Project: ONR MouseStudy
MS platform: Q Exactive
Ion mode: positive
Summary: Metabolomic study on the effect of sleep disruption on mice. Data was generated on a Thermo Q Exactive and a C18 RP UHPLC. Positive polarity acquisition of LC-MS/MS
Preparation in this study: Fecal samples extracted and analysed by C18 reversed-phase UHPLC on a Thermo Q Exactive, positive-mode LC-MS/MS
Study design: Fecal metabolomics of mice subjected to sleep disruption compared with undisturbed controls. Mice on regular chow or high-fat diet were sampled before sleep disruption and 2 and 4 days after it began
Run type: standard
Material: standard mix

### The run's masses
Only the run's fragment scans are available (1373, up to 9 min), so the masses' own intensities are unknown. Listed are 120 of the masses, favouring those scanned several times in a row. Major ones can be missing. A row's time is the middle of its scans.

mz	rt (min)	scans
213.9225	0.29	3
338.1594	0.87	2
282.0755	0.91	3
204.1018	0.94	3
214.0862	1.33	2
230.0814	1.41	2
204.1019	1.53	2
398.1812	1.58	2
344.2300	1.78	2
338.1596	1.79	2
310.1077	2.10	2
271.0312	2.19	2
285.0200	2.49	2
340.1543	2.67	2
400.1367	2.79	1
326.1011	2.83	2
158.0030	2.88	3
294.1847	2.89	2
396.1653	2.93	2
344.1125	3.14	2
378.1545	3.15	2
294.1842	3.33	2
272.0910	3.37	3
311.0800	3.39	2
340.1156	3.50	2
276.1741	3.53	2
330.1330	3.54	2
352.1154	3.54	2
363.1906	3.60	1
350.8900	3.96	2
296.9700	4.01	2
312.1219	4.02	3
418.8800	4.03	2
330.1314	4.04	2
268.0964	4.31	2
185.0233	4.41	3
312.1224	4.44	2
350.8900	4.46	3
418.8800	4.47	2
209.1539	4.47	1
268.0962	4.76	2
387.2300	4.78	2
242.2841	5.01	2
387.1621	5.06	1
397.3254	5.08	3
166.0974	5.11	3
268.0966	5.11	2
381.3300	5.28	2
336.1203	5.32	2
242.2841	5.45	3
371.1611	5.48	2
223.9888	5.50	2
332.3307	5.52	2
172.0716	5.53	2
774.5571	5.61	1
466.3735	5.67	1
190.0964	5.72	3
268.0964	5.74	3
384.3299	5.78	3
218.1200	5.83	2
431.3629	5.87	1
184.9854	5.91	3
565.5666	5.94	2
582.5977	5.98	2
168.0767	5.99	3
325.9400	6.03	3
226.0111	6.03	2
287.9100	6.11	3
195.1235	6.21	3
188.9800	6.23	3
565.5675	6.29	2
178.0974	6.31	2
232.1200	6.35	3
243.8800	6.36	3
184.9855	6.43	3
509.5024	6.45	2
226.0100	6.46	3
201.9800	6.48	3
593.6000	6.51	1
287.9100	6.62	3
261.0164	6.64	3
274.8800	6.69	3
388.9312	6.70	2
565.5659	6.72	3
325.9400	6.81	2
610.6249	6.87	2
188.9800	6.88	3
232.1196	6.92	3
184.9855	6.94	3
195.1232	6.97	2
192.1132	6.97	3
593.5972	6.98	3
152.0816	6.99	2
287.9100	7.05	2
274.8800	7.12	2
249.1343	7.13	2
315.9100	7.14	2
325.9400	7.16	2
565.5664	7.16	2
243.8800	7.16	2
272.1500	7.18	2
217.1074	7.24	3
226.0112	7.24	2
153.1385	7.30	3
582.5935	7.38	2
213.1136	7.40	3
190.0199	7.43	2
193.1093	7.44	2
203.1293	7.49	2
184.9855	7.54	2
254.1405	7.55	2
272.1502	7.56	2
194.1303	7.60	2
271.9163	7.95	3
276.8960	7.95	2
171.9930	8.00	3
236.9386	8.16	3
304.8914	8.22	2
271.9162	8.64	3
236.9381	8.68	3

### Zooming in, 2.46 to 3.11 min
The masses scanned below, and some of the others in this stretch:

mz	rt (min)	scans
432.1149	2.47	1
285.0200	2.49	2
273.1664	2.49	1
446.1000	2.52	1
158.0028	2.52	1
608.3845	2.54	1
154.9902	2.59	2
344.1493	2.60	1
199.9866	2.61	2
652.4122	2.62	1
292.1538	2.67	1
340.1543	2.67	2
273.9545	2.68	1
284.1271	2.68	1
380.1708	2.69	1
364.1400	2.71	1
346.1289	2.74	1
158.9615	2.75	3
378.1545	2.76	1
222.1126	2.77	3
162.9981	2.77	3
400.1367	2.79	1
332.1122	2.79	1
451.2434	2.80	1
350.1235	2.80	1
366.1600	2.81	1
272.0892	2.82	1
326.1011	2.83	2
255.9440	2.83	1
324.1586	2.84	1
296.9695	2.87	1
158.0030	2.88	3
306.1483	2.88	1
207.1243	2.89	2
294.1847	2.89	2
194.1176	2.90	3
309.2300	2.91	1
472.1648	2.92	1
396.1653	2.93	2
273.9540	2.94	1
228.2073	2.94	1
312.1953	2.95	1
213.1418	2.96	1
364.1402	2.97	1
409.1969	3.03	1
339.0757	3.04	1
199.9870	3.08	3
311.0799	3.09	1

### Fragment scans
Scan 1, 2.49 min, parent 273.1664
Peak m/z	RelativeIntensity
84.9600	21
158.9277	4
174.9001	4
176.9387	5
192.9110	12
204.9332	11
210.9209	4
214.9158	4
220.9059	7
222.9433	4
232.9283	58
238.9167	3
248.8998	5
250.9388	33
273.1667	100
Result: Reads as inorganic or metal-containing ion.

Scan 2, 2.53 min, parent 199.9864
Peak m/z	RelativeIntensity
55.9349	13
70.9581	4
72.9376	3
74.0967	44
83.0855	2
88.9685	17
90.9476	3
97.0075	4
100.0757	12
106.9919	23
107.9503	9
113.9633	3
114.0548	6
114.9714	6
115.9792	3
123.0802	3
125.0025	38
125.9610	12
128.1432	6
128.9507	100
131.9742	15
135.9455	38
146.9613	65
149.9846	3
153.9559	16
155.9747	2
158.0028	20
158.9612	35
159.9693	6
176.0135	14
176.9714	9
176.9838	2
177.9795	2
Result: Reads as inorganic or metal-containing ion.

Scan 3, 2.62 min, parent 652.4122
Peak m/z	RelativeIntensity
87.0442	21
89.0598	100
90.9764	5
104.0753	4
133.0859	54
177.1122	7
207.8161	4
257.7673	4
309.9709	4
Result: [M+NH4]+ of C28H58O15, probably HO-PEG14-OH, OCCOCCOCCOCCOCCOCCOCCOCCOCCOCCOCCOCCOCCOCCO. Likely class: Organooxygen compounds.
Candidates for C28H58O15 [M+NH4]+, with the chance of each: HO-PEG14-OH, OCCOCCOCCOCCOCCOCCOCCOCCOCCOCCOCCOCCOCCOCCO: 85%; none of these: 15%

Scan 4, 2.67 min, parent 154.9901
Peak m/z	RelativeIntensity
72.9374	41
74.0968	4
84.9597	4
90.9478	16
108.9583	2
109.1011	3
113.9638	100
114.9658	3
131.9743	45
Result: Reads as inorganic or metal-containing ion.

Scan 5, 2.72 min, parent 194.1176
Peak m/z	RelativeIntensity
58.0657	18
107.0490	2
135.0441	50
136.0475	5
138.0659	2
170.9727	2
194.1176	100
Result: Likely formula C11H16NO2 ([M]+, ion C11H16NO2+).
Candidates for C11H16NO2 [M]+, with the chance of each: (4-carboxyphenyl)methyl-trimethylazanium, C[N+](C)(C)Cc1ccc(C(=O)O)cc1: 57%; (3-carboxyphenyl)methyl-trimethylazanium, C[N+](C)(C)Cc1cccc(C(=O)O)c1: 6%; none of these: 37%

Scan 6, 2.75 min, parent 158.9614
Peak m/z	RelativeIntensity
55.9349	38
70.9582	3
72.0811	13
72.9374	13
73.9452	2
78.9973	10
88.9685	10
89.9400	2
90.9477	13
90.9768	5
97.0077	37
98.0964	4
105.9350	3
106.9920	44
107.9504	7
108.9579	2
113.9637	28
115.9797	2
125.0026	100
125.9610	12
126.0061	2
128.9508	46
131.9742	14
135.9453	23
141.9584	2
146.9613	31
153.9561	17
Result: Reads as salt cluster ion.

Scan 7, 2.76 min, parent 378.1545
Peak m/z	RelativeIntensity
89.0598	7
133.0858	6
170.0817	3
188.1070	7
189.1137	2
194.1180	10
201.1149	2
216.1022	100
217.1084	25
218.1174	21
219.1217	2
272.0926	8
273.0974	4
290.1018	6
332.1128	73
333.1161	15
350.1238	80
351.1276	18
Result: Ion formula probably C19H24NO7+. This scan alone may not settle the call.

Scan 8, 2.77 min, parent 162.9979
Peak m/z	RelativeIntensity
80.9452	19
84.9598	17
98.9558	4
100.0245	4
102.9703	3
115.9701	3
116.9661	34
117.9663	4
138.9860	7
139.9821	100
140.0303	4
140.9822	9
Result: Reads as inorganic or metal-containing ion.

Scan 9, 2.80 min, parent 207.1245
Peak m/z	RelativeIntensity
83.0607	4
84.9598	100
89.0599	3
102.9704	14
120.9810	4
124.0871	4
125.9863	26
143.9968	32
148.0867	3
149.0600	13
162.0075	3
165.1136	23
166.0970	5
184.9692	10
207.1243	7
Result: Ion formula probably C10H15N4O+. This scan alone may not settle the call. Some main peaks are unassigned, so the spectrum may be mixed.

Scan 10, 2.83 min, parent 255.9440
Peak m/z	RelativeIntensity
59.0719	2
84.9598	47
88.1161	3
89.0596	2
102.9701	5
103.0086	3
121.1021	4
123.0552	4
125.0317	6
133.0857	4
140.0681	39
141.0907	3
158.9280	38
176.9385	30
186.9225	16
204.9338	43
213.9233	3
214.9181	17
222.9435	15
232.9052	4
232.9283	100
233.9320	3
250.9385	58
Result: Reads as inorganic or metal-containing ion.

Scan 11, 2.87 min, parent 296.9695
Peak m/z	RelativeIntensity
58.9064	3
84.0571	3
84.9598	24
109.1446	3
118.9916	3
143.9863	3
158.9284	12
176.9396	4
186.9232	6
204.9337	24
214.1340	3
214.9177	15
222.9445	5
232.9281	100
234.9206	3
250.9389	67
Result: Reads as inorganic or metal-containing ion.

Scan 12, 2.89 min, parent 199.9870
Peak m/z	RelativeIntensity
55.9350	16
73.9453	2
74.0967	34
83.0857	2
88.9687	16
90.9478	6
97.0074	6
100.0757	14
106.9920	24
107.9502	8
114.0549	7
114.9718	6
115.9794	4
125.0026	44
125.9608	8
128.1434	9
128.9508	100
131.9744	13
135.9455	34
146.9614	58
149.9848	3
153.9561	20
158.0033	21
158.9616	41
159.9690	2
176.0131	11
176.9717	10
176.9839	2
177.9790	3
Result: Reads as inorganic or metal-containing ion.

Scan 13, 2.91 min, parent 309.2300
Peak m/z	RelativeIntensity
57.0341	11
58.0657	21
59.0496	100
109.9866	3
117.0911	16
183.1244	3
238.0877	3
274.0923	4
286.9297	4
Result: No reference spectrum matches. No formula scored well. Fragments with one fitting formula: 59.0496 C3H7O+, 58.0657 C3H8N+, 57.0341 C3H5O+.

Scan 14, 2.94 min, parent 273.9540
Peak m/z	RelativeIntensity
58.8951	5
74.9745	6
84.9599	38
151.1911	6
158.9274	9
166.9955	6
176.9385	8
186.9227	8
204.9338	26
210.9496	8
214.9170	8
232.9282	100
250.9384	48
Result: Reads as inorganic or metal-containing ion.

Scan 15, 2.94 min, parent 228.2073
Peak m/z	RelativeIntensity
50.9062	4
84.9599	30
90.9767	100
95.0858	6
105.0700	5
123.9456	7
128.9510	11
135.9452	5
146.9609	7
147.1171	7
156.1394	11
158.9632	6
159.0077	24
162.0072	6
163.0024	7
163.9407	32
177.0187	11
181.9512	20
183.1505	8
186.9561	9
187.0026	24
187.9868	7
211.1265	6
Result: Ion formula probably C12H26N3O+. This scan alone may not settle the call. Some main peaks are unassigned, so the spectrum may be mixed.

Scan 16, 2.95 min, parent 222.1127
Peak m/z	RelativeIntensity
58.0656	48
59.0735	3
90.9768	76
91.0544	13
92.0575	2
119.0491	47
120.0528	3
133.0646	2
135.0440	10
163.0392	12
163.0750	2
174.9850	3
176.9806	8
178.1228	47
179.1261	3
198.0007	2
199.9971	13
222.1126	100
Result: Composition C12H16NO3+; not identified further.
Candidates for C12H16NO3 [M]+, with the chance of each: C[N+](C)(C)CC(=O)c1ccc(C(=O)O)cc1 (in silico): 9%; C[N+](C)(C)C(C(=O)O)C(=O)c1ccccc1 (in silico): 7%; none of these: 84%

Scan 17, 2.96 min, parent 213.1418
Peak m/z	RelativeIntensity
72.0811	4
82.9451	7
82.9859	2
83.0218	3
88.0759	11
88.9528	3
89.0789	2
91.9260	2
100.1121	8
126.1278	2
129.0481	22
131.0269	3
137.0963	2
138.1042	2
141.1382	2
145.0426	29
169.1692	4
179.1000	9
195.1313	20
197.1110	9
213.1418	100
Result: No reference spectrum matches. No formula scored well. Precursor loses H2O to 195.1313. Fragments with one fitting formula: 141.1382 C8H17N2+, 126.1278 C8H16N+, 100.1121 C6H14N+, 72.0811 C4H10N+.

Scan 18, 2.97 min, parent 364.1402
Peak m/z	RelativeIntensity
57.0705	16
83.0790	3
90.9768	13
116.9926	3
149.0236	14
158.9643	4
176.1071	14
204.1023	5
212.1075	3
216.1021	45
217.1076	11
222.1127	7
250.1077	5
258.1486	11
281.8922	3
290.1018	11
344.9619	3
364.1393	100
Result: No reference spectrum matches. Tentative formulas, best first: C18H22NO7+, score 0.31. Fragments with one fitting formula: 57.0705 C4H9+.

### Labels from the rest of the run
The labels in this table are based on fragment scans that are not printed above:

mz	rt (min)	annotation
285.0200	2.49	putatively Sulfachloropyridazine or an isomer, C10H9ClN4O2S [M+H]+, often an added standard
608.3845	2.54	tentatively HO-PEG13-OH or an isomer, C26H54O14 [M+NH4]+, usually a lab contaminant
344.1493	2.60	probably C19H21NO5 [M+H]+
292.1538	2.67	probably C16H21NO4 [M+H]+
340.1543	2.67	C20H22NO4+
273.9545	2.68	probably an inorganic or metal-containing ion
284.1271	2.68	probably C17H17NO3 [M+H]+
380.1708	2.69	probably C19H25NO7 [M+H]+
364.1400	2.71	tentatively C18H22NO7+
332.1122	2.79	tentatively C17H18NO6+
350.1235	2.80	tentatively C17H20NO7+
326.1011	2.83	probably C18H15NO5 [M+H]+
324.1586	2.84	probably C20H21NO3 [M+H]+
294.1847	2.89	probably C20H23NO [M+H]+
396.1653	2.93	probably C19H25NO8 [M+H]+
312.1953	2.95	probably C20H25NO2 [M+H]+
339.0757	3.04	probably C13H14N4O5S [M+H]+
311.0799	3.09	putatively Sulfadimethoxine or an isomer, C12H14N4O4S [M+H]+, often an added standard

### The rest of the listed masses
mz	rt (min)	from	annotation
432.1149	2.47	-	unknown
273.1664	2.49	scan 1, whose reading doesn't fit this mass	unknown
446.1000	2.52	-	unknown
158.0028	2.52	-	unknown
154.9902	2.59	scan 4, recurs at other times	probably an inorganic or metal-containing ion (perhaps background, or a peak's tail)
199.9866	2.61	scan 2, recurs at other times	probably an inorganic or metal-containing ion (perhaps background, or a peak's tail)
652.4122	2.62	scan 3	likely HO-PEG14-OH, C28H58O15 [M+NH4]+, usually a lab contaminant
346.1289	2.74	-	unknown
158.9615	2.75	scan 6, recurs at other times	probably a salt cluster ion (perhaps background, or a peak's tail)
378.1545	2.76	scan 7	tentatively C19H24NO7+
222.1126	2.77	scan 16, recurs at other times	C12H16NO3+ (perhaps background, or a peak's tail)
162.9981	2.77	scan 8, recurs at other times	probably an inorganic or metal-containing ion (perhaps background, or a peak's tail)
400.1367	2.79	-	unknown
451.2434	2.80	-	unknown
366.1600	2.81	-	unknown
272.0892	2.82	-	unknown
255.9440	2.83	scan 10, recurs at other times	probably an inorganic or metal-containing ion (perhaps background, or a peak's tail)
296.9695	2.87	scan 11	probably an inorganic or metal-containing ion
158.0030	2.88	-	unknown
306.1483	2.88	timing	probably [M+H-H2O]+ of the molecule that gives 324.1586 (C20H21NO3)
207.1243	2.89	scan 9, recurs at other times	tentatively C10H15N4O+ (the spectrum may be mixed) (perhaps background, or a peak's tail)
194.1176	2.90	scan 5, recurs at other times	probably C11H16NO2 [M]+ (perhaps background, or a peak's tail)
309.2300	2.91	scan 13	unknown
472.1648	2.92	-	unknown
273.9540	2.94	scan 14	probably an inorganic or metal-containing ion
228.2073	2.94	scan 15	tentatively C12H26N3O+ (the spectrum may be mixed)
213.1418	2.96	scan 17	unknown
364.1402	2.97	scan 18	unknown
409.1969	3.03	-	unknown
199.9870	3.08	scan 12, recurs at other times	probably an inorganic or metal-containing ion (perhaps background, or a peak's tail)

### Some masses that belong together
- At 2.84 min, 2 masses probably come from one molecule, C20H21NO3: 324.1586 [M+H]+ and 306.1483 [M+H-H2O]+.